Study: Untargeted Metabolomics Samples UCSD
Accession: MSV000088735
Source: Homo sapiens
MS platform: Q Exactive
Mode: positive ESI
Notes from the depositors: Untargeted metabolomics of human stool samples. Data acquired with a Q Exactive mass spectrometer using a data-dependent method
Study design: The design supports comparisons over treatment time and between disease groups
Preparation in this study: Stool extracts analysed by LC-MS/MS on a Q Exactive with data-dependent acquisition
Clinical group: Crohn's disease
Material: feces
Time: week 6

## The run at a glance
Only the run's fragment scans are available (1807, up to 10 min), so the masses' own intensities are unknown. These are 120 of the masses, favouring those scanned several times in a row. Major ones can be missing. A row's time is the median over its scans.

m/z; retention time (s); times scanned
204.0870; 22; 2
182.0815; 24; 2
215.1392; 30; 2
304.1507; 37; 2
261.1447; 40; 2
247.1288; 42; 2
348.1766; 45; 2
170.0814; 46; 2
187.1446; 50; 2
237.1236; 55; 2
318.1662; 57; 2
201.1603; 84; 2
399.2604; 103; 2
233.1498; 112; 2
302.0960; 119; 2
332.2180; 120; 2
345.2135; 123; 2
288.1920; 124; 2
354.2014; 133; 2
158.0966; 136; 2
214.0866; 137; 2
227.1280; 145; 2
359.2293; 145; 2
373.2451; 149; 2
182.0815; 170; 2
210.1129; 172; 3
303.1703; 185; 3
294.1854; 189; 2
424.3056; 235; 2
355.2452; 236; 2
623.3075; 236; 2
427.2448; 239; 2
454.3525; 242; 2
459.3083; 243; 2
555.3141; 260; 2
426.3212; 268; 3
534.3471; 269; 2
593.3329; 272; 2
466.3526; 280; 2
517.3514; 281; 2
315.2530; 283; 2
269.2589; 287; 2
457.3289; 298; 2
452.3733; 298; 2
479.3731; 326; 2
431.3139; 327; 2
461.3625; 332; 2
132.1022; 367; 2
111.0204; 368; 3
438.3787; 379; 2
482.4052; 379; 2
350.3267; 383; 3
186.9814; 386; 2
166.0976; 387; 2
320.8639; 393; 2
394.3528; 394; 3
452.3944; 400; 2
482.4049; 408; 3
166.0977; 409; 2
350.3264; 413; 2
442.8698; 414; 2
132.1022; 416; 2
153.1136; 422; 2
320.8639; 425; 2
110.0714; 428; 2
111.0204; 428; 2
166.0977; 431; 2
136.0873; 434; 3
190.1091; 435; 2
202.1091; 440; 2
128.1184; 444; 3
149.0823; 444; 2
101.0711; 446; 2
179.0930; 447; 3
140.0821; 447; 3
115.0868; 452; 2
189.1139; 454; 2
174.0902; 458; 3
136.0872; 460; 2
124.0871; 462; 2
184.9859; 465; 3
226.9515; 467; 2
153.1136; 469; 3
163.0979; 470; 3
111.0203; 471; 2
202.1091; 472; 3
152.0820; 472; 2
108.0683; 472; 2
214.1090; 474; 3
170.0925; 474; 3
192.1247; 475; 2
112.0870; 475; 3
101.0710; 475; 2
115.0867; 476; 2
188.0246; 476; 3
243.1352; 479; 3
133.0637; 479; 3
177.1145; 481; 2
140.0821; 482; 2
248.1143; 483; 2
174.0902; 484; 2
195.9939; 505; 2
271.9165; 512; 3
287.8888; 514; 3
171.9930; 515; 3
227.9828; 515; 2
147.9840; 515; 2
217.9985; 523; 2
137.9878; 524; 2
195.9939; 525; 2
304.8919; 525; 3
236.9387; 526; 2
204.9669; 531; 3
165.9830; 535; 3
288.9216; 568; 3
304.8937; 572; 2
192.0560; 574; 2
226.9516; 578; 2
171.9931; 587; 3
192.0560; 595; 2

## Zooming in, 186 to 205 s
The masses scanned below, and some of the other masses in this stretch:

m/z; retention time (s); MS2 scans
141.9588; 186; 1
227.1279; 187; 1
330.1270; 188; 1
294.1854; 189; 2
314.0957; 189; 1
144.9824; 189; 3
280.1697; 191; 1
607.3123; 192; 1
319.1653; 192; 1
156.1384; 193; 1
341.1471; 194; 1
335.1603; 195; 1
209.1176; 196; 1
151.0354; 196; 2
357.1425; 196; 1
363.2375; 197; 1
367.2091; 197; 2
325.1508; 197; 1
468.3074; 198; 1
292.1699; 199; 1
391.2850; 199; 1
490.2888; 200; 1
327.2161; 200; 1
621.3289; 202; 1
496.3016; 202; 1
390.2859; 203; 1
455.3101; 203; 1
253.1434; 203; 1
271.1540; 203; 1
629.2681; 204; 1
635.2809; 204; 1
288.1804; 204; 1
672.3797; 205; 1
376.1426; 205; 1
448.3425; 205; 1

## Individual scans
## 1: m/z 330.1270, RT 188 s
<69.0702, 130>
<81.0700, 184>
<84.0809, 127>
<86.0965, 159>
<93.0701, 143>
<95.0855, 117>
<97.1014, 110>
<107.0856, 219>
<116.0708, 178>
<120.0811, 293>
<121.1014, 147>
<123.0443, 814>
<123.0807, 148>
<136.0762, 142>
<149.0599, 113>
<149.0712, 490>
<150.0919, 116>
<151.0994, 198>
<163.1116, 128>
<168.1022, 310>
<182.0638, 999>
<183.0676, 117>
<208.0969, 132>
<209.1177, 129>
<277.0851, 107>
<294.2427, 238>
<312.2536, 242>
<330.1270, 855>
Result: Likely Ufiprazole, COc1ccc2nc(SCc3ncc(C)c(OC)c3C)[nH]c2c1 (C17H19N3O2S, [M+H]+). Likely class: Benzimidazoles.
Ranked candidates for C17H19N3O2S [M+H]+:
- Ufiprazole, COc1ccc2nc(SCc3ncc(C)c(OC)c3C)[nH]c2c1, p=0.77
- COc1c(C)cnc(CSC2=Nc3nc(CO)ccc3C2)c1C, p=0.06
- COc1ccc2[nH]c(SCc3ncc(C)c(OC)c3C)cc2n1, p=0.03
- other, p=0.14
Assigned peaks:
- 330.1270: precursor
- 182.0638: C9H12NOS+ from *SCc1ncc(C)c(OC)c1C
- 168.1022: C9H14NO2+
- 163.1116: C11H15O+
- 151.0994: C9H13NO+•
- 150.0919: C9H12NO+ from *Cc1ncc(C)c(OC)c1C
- 149.0712: C8H9N2O+ from *c1nc2ccc(OC)cc2[nH]1
- 149.0599: C9H9O2+
- 136.0762: C8H10NO+ from *c1ncc(C)c(OC)c1C
- 123.0807: C8H11O+
- 123.0443: C7H7O2+
- 121.1014: C9H13+
- 120.0811: C8H10N+
- 116.0708: C5H10NO2+
- 107.0856: C8H11+
- 97.1014: C7H13+
- 95.0855: C7H11+
- 93.0701: C7H9+
- 86.0965: C5H12N+
- 84.0809: C5H10N+
- 81.0700: C6H9+
- 69.0702: C5H9+

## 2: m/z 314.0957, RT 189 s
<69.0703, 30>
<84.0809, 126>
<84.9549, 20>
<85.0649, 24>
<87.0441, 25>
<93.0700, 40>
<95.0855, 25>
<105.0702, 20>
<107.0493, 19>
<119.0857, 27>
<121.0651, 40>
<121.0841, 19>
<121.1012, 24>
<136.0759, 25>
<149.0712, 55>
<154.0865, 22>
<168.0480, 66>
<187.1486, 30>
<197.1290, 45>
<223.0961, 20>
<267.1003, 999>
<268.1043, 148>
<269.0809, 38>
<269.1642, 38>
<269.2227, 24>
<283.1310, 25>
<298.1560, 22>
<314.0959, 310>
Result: Candidate ion formulas, none certain: C16H16N3O2S+, score 0.71. Top candidate: [M+H]+ of C16H15N3O2S. Assuming C16H16N3O2S+: assigned ions: 168.0480 C8H10NOS+, 149.0712 C8H9N2O+, 93.0700 C7H9+, 84.0809 C5H10N+. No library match.

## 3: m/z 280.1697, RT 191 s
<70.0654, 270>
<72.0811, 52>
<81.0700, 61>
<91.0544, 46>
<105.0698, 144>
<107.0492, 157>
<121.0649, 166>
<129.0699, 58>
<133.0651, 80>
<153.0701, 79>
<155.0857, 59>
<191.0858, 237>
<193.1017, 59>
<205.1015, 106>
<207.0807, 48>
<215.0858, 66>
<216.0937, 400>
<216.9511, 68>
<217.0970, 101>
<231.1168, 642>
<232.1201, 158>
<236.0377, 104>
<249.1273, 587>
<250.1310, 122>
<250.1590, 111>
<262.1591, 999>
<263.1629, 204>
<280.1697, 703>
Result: Likely E-10-Hydroxynortriptyline, CNCCC=C1c2ccccc2CC(O)c2ccccc21 (C19H21NO, [M+H]+). Likely class: Dibenzocycloheptenes.
Ranked candidates for C19H21NO [M+H]+:
- E-10-Hydroxynortriptyline, CNCCC=C1c2ccccc2CC(O)c2ccccc21, p=0.71
- other, p=0.29
Assigned peaks:
- 280.1697: precursor
- 262.1591: C19H20N+ (loss of H2O)
- 250.1590: C18H20N+ (loss of CH2O)
- 249.1273: C18H17O+ (loss of CH5N)
- 231.1168: C18H15+
- 216.0937: C17H12+•
- 207.0807: C15H11O+ (loss of C4H11N)
- 205.1015: C16H13+ (loss of C3H9NO)
- 193.1017: C15H13+ (loss of C4H9NO)
- 191.0858: C15H11+ (loss of C4H11NO)
- 155.0857: C12H11+
- 153.0701: C12H9+
- 133.0651: C9H9O+
- 129.0699: C10H9+
- 121.0649: C8H9O+
- 107.0492: C7H7O+
- 105.0698: C8H9+
- 91.0544: C7H7+ benzyl/tropylium
- 81.0700: C6H9+
- 72.0811: C4H10N+
- 70.0654: C4H8N+

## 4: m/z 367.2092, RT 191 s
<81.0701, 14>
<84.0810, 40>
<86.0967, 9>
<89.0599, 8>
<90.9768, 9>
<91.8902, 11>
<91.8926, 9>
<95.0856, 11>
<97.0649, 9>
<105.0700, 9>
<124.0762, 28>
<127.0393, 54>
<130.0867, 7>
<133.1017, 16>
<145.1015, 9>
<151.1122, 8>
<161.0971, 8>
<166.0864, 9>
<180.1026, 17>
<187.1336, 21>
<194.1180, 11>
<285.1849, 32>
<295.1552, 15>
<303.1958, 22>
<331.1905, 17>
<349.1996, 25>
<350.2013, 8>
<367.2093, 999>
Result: Neutral losses: H2O to 349.1996. Low-mass fragments fit 151.1122 C10H15O+, 145.1015 C11H13+, 133.1017 C10H13+, 130.0867 C6H12NO2+, 127.0393 C6H7O3+, 124.0762 C7H10NO+, 105.0700 C8H9+, 97.0649 C6H9O+, 95.0856 C7H11+, 89.0599 C4H9O2+, 86.0967 C5H12N+, 84.0810 C5H10N+, 81.0701 C6H9+. Commonly read as 86.0967 (leucine or isoleucine immonium), 84.0810 (lysine or pipecolate immonium), though other structures fit. Formula: undetermined. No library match.

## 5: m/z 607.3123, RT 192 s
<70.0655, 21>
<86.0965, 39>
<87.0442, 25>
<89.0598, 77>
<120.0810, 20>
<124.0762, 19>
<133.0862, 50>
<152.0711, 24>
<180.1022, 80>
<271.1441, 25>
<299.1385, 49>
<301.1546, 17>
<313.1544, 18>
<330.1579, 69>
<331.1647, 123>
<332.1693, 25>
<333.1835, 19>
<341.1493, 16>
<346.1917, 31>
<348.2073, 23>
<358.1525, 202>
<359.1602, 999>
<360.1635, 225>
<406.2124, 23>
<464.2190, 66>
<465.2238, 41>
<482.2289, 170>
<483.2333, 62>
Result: Likely formula C33H42N4O7 ([M+H]+, ion C33H43N4O7+). Likely class: Tetrapyrroles and derivatives.
Assigned peaks:
- 482.2289: C26H32N3O6+
- 464.2190: C26H30N3O5+
- 359.1602: C19H23N2O5+
- 358.1525: C19H22N2O5+•
- 331.1647: C18H23N2O4+
- 299.1385: C17H19N2O3+
- 180.1022: C10H14NO2+

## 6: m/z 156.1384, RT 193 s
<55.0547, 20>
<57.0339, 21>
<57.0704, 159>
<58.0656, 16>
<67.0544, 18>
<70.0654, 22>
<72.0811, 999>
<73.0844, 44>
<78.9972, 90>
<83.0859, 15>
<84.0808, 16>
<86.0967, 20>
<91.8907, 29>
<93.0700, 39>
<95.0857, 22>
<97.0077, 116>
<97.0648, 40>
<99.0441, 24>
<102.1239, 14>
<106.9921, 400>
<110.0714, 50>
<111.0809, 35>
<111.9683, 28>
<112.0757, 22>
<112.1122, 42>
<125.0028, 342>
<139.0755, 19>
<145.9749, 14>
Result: Likely formula C9H17NO ([M+H]+, ion C9H18NO+).
Assigned peaks:
- 112.1122: C7H14N+ (loss of C2H4O)
- 72.0811: C4H10N+ (loss of C5H8O)
- 57.0704: C4H9+ (loss of C5H9NO)

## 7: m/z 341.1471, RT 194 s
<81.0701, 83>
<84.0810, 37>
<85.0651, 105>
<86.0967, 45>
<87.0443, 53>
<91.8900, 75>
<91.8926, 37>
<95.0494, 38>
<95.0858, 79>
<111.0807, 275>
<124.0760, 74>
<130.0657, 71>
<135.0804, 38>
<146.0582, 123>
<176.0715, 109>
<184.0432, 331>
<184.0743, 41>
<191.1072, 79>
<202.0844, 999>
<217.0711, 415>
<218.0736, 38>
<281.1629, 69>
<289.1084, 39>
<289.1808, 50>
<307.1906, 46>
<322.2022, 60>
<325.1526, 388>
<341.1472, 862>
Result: Tentative composition C17H22N2NaO4+.
Assigned peaks:
- 341.1472: precursor
- 217.0711: C10H12NNaO3+•
- 202.0844: C10H13NNaO2+
- 191.1072: C12H15O2+
- 176.0715: C10H10NO2+
- 146.0582: C7H9NNaO+
- 130.0657: C9H8N+
- 124.0760: C7H10NO+
- 111.0807: C7H11O+
- 95.0858: C7H11+
- 87.0443: C4H7O2+
- 86.0967: C5H12N+
- 85.0651: C5H9O+
- 81.0701: C6H9+

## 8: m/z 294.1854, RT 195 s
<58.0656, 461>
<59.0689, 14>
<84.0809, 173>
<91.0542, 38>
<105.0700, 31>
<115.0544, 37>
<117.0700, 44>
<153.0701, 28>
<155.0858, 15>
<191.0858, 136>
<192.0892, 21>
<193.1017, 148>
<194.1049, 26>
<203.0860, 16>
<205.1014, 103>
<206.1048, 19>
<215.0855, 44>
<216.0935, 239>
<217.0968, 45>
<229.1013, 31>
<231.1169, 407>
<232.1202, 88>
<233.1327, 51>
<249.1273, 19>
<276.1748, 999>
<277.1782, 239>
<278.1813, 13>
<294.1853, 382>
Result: Likely E-10-Hydroxyamitriptyline, CN(C)CCC=C1c2ccccc2CC(O)c2ccccc21 (C20H23NO, [M+H]+). Likely class: Dibenzocycloheptenes.
Ranked candidates for C20H23NO [M+H]+:
- E-10-Hydroxyamitriptyline, CN(C)CCC=C1c2ccccc2CC(O)c2ccccc21, p=0.73
- CN(C)CCCC1(O)c2ccccc2C=Cc2ccccc21, p=0.05
- other, p=0.22
Assigned peaks:
- 294.1853: precursor
- 276.1748: C20H22N+ (loss of H2O)
- 233.1327: C18H17+ (loss of C2H7NO)
- 231.1169: C18H15+
- 216.0935: C17H12+•
- 205.1014: C16H13+ (loss of C4H11NO)
- 193.1017: C15H13+
- 191.0858: C15H11+
- 117.0700: C9H9+
- 84.0809: C5H10N+
- 58.0656: C3H8N+ dimethyliminium

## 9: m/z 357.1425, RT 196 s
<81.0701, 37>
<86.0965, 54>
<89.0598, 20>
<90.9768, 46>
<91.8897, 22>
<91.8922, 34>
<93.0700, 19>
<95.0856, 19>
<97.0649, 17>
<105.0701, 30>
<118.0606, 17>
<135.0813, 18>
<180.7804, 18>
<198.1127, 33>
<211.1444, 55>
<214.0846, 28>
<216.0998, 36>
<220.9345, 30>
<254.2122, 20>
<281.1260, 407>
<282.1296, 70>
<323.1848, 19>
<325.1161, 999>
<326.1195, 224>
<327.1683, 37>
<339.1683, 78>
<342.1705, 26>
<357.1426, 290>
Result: Likely formula C17H22N2O5 ([M+Na]+, ion C17H22N2NaO5+).
Assigned peaks:
- 357.1426: precursor
- 325.1161: C16H18N2NaO4+ (loss of CH4O)
- 281.1260: C15H18N2NaO2+ (loss of C2H4O3)
- 211.1444: C11H19N2O2+
- 86.0965: C5H12N+

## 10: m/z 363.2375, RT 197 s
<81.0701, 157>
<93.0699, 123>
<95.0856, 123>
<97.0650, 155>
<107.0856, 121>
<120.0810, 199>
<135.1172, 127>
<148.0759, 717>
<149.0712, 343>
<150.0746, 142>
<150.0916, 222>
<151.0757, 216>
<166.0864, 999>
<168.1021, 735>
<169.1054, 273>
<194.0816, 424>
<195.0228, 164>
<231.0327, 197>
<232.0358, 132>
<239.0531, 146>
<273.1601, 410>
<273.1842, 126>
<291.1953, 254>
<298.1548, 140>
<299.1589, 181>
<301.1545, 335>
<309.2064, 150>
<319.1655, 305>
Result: Neutral losses: 3 H2O to 309.2064. Low-mass fragments fit 151.0757 C9H11O2+, 150.0916 C9H12NO+, 135.1172 C10H15+, 120.0810 C8H10N+, 107.0856 C8H11+, 97.0650 C6H9O+, 95.0856 C7H11+, 93.0699 C7H9+, 81.0701 C6H9+. Commonly read as 120.0810 (phenylalanine immonium), though other structures fit. Formula: undetermined. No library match.

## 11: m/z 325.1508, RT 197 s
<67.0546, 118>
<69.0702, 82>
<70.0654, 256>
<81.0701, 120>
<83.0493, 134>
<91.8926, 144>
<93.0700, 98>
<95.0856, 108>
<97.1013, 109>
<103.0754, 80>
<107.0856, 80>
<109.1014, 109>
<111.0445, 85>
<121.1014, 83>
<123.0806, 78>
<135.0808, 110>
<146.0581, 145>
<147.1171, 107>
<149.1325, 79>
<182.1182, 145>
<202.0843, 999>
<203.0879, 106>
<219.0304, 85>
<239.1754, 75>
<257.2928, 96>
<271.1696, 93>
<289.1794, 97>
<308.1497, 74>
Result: Low-mass fragments fit 149.1325 C11H17+, 147.1171 C11H15+, 135.0808 C9H11O+, 123.0806 C8H11O+, 121.1014 C9H13+, 111.0445 C6H7O2+, 109.1014 C8H13+, 107.0856 C8H11+, 103.0754 C5H11O2+, 97.1013 C7H13+, 95.0856 C7H11+, 93.0700 C7H9+, 83.0493 C5H7O+, 81.0701 C6H9+, 70.0654 C4H8N+, 69.0702 C5H9+, 67.0546 C5H7+. Commonly read as 70.0654 (proline immonium), though other structures fit. Candidate ion formulas, none certain: C14H21N4O5+, score 0.19. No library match.

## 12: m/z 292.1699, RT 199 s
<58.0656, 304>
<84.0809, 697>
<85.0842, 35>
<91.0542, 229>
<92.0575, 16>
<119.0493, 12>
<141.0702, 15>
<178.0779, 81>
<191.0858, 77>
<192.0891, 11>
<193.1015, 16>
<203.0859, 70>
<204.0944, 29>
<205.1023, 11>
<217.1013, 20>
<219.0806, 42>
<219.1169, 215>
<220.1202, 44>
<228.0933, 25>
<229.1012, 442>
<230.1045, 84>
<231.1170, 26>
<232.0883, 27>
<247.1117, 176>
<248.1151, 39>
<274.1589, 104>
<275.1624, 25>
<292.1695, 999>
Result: Likely formula C20H21NO ([M+H]+, ion C20H22NO+). Likely class: Dibenzocycloheptenes.
Ranked candidates for C20H21NO [M+H]+:
- CN(C)CCC=C1c2ccccc2C2OC2c2ccccc21, p=0.24
- CN(C)CCC=C1c2ccccc2CC(=O)c2ccccc21 (in silico), p=0.14
- other, p=0.62
Assigned peaks:
- 292.1695: precursor
- 274.1589: C20H20N+ (loss of H2O)
- 247.1117: C18H15O+ (loss of C2H7N)
- 229.1012: C18H13+
- 219.1169: C17H15+ (loss of C3H7NO)
- 219.0806: C16H11O+ (loss of C4H11N)
- 203.0859: C16H11+ (loss of C4H11NO)
- 191.0858: C15H11+
- 178.0779: C14H10+•
- 91.0542: C7H7+
- 84.0809: C5H10N+
- 58.0656: C3H8N+

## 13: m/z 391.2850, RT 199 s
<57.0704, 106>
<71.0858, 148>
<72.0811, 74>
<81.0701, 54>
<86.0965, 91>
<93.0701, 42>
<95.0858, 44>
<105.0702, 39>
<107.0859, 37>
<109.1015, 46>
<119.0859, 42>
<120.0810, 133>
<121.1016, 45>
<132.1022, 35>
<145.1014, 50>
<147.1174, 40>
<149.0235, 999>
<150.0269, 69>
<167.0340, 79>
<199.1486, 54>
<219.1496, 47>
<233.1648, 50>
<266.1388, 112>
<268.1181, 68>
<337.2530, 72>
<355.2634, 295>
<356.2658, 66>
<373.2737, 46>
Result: Neutral losses: 2 H2O to 355.2634. Candidate ion formulas, none certain: C24H39O4+, score 0.82. Assuming C24H39O4+: fragment formulas: 373.2737 C24H37O3+, 355.2634 C24H35O2+, 337.2530 C24H33O+, 199.1486 C15H19+, 167.0340 C8H7O4+, 149.0235 C8H5O3+, 147.1174 C11H15+, 145.1014 C11H13+, 121.1016 C9H13+, 119.0859 C9H11+, 109.1015 C8H13+, 95.0858 C7H11+, 93.0701 C7H9+, 81.0701 C6H9+, 71.0858 C5H11+, 57.0704 C4H9+. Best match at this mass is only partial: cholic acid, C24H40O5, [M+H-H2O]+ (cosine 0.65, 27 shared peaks).

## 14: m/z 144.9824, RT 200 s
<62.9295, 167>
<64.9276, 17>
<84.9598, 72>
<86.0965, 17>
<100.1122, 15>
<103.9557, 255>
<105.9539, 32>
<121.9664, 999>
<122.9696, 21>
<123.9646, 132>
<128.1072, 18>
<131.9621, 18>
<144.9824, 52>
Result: Reads as inorganic or metal-containing ion.

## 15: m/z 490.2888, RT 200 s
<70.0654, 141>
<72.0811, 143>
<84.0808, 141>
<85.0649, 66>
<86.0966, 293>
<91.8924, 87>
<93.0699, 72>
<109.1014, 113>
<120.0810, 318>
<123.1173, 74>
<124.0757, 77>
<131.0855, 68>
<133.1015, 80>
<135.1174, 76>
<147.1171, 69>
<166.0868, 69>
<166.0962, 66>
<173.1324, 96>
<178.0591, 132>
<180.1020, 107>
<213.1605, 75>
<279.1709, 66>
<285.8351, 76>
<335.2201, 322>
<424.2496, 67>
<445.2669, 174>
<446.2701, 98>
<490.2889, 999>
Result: Likely formula C24H41N3O6 ([M+Na]+, ion C24H41N3NaO6+). This ion alone may not settle the call.
Assigned peaks:
- 490.2889: precursor
- 445.2669: C23H38N2NaO5+ (loss of CH3NO)
- 335.2201: C18H32NaO4+
- 279.1709: C15H23N2O3+
- 213.1605: C11H21N2O2+
- 180.1020: C10H14NO2+
- 178.0591: C6H9N3NaO2+
- 173.1324: C13H17+
- 166.0962: C6H13N3NaO+
- 166.0868: C9H12NO2+
- 147.1171: C11H15+
- 135.1174: C10H15+
- 133.1015: C10H13+
- 131.0855: C10H11+
- 124.0757: C7H10NO+
- 123.1173: C9H15+
- 120.0810: C8H10N+
- 109.1014: C8H13+
- 93.0699: C7H9+
- 86.0966: C5H12N+
- 85.0649: C5H9O+
- 84.0808: C5H10N+
- 72.0811: C4H10N+
- 70.0654: C4H8N+

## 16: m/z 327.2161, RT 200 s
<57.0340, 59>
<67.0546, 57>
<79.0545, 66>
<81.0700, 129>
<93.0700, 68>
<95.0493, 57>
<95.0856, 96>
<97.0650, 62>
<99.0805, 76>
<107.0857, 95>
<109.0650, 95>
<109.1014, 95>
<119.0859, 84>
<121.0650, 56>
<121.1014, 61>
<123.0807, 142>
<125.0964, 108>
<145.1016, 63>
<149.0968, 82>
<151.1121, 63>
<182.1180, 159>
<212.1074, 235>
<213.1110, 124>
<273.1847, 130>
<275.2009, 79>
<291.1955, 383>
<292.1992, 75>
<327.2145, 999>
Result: Neutral losses: 2 H2O to 291.1955, 3 H2O to 273.1847. Low-mass fragments fit 151.1121 C10H15O+, 149.0968 C10H13O+, 145.1016 C11H13+, 125.0964 C8H13O+, 123.0807 C8H11O+, 121.1014 C9H13+, 121.0650 C8H9O+, 119.0859 C9H11+, 109.1014 C8H13+, 109.0650 C7H9O+, 107.0857 C8H11+, 99.0805 C6H11O+, 97.0650 C6H9O+, 95.0856 C7H11+, 95.0493 C6H7O+, 93.0700 C7H9+, 81.0700 C6H9+, 79.0545 C6H7+, 67.0546 C5H7+, 57.0340 C3H5O+. Formula: undetermined. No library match.

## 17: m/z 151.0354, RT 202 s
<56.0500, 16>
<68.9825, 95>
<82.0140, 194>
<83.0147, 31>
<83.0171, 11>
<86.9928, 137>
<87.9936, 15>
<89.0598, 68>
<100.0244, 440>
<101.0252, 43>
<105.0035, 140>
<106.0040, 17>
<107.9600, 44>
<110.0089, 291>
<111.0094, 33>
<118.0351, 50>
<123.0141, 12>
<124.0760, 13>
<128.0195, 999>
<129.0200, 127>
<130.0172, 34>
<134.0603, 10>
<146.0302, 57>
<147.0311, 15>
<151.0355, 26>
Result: Reads as magnesium adduct ion (MgC5H7N2O2+).

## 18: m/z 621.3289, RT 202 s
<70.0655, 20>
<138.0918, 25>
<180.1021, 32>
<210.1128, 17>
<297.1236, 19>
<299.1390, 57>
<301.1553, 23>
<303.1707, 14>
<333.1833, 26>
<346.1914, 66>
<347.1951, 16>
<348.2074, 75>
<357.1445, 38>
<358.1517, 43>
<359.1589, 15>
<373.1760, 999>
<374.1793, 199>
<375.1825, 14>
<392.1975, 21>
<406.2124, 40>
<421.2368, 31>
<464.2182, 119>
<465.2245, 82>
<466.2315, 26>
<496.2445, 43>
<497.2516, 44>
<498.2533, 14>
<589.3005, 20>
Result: Tentative composition C34H45N4O7+.
Assigned peaks:
- 496.2445: C27H34N3O6+
- 464.2182: C26H30N3O5+
- 373.1760: C20H25N2O5+
- 348.2074: C22H26N3O+
- 346.1914: C22H24N3O+
- 299.1390: C17H19N2O3+

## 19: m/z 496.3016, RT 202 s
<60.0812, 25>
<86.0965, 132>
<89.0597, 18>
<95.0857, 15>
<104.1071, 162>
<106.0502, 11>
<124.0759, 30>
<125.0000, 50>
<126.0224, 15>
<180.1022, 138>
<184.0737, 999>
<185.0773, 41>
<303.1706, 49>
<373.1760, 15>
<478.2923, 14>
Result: Lipid PC 15:0 (C23H46NO8P, [M+H]+); chains and positions are not fixed.
Assigned peaks:
- 184.0737: C5H15NO4P+
- 180.1022: C10H14NO2+
- 125.0000: C2H6O4P+
- 104.1071: C5H14NO+
- 86.0965: C5H12N+

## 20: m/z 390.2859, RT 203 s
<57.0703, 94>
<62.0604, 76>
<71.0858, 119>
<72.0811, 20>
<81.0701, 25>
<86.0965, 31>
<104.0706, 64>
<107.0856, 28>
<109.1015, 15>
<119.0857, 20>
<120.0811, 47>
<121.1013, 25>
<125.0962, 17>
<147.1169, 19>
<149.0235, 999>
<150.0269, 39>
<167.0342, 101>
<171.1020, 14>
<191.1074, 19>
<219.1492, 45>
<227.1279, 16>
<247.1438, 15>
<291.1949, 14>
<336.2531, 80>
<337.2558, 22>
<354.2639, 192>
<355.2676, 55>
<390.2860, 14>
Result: Low-mass fragments fit 104.0706 C4H10NO2+, 71.0858 C5H11+, 62.0604 C2H8NO+, 57.0703 C4H9+. Formula: undetermined. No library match.

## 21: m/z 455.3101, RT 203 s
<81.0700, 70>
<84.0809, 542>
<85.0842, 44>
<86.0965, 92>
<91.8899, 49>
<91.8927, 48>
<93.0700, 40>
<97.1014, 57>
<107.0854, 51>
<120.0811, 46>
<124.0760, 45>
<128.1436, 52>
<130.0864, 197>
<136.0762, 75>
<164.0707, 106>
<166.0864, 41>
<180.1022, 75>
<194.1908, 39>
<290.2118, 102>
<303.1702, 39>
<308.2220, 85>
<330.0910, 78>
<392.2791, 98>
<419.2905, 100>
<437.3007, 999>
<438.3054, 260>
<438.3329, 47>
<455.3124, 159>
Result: Likely formula C24H42N2O6 ([M+H]+, ion C24H43N2O6+).
Assigned peaks:
- 455.3124: precursor
- 437.3007: C24H41N2O5+ (loss of H2O)
- 419.2905: C24H39N2O4+ (loss of 2 H2O)
- 392.2791: C23H38NO4+ (loss of CH5NO2)
- 308.2220: C18H30NO3+
- 290.2118: C18H28NO2+
- 180.1022: C10H14NO2+
- 166.0864: C9H12NO2+
- 164.0707: C9H10NO2+
- 136.0762: C8H10NO+
- 130.0864: C6H12NO2+
- 128.1436: C8H18N+
- 124.0760: C7H10NO+
- 120.0811: C8H10N+
- 107.0854: C8H11+
- 97.1014: C7H13+
- 93.0700: C7H9+
- 86.0965: C5H12N+
- 84.0809: C5H10N+
- 81.0700: C6H9+

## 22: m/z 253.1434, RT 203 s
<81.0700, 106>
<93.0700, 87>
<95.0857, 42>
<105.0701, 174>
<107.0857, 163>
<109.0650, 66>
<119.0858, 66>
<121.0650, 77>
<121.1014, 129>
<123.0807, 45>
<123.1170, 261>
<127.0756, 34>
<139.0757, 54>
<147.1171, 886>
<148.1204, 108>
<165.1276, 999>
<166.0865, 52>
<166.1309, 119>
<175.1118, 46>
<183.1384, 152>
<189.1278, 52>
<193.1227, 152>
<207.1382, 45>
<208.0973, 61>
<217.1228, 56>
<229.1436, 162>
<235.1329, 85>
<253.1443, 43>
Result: Composition C14H21O4+; not identified further.
Assigned peaks:
- 253.1443: precursor
- 235.1329: C14H19O3+ (loss of H2O)
- 217.1228: C14H17O2+ (loss of 2 H2O)
- 207.1382: C13H19O2+ (loss of CH2O2)
- 193.1227: C12H17O2+ (loss of C2H4O2)
- 189.1278: C13H17O+ (loss of CH2O2 + H2O)
- 183.1384: C11H19O2+ (loss of C3H2O2)
- 175.1118: C12H15O+ (loss of C2H6O3)
- 165.1276: C11H17O+ (loss of C3H4O3)
- 147.1171: C11H15+
- 139.0757: C8H11O2+
- 123.1170: C9H15+
- 123.0807: C8H11O+
- 121.1014: C9H13+
- 121.0650: C8H9O+
- 119.0858: C9H11+
- 109.0650: C7H9O+
- 107.0857: C8H11+
- 105.0701: C8H9+
- 95.0857: C7H11+
- 93.0700: C7H9+
- 81.0700: C6H9+

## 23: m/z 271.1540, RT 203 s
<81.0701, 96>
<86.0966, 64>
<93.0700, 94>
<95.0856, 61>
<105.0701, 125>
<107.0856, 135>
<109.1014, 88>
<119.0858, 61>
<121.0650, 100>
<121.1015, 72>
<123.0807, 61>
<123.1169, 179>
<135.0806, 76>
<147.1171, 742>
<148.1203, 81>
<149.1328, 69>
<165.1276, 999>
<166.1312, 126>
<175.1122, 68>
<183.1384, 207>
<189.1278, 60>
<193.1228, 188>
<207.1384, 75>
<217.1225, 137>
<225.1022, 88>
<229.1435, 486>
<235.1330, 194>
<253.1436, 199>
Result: Composition C14H23O5+; not identified further.
Assigned peaks:
- 253.1436: C14H21O4+ (loss of H2O)
- 235.1330: C14H19O3+ (loss of 2 H2O)
- 229.1435: C12H21O4+ (loss of C2H2O)
- 217.1225: C14H17O2+ (loss of 3 H2O)
- 207.1384: C13H19O2+ (loss of CH2O2 + H2O)
- 193.1228: C12H17O2+ (loss of C2H6O3)
- 189.1278: C13H17O+
- 183.1384: C11H19O2+ (loss of C3H4O3)
- 175.1122: C12H15O+
- 165.1276: C11H17O+
- 149.1328: C11H17+
- 147.1171: C11H15+
- 135.0806: C9H11O+
- 123.1169: C9H15+
- 123.0807: C8H11O+
- 121.1015: C9H13+
- 121.0650: C8H9O+
- 119.0858: C9H11+
- 109.1014: C8H13+
- 107.0856: C8H11+
- 105.0701: C8H9+
- 95.0856: C7H11+
- 93.0700: C7H9+
- 81.0701: C6H9+

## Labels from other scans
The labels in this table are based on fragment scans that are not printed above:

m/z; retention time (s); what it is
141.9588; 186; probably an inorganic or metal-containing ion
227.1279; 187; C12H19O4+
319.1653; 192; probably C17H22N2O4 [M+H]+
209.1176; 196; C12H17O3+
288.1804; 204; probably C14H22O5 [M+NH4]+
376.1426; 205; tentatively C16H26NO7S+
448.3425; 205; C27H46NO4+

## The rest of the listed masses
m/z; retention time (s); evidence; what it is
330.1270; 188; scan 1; likely Ufiprazole, C17H19N3O2S [M+H]+
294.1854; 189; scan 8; likely E-10-Hydroxyamitriptyline, C20H23NO [M+H]+
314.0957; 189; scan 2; not assigned
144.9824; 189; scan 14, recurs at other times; probably an inorganic or metal-containing ion (perhaps background, or a peak's tail)
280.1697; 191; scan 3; likely E-10-Hydroxynortriptyline, C19H21NO [M+H]+
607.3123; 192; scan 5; probably C33H42N4O7 [M+H]+
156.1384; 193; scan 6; probably C9H17NO [M+H]+
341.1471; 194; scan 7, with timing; probably [M+Na]+ of the molecule that gives 319.1653 (C17H22N2O4)
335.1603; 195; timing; probably [M+H]+ of the molecule that gives 357.1425 (C17H22N2O5)
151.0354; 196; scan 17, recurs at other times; probably a magnesium adduct ion (perhaps background, or a peak's tail)
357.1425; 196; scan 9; probably C17H22N2O5 [M+Na]+
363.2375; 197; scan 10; not assigned
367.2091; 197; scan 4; not assigned
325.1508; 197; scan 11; not assigned
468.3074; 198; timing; probably [M+H]+ of the molecule that gives 490.2888 (C24H41N3O6)
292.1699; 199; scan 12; probably C20H21NO [M+H]+
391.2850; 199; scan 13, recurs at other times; not assigned (perhaps background, or a peak's tail)
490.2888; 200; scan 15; probably C24H41N3O6 [M+Na]+
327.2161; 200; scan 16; not assigned
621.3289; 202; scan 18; tentatively C34H45N4O7+
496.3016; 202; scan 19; PC 15:0, C23H46NO8P [M+H]+
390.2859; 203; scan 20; not assigned
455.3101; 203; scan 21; probably C24H42N2O6 [M+H]+
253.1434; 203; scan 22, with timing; probably [M+H-H2O]+ of the molecule that gives 288.1804 (C14H22O5)
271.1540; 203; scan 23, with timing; probably [M+H]+ of the molecule that gives 288.1804 (C14H22O5)
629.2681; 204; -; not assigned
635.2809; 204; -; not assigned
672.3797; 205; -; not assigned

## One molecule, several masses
- At 192 s, 2 masses probably come from one molecule, C17H22N2O4: 319.1653 [M+H]+ and 341.1471 [M+Na]+.
- At 196 s, 2 masses probably come from one molecule, C17H22N2O5: 357.1425 [M+Na]+ and 335.1603 [M+H]+.
- At 200 s, 2 masses probably come from one molecule, C24H41N3O6: 490.2888 [M+Na]+ and 468.3074 [M+H]+.
- At 204 s, 3 masses probably come from one molecule, C14H22O5: 288.1804 [M+NH4]+, 271.1540 [M+H]+ and 253.1434 [M+H-H2O]+.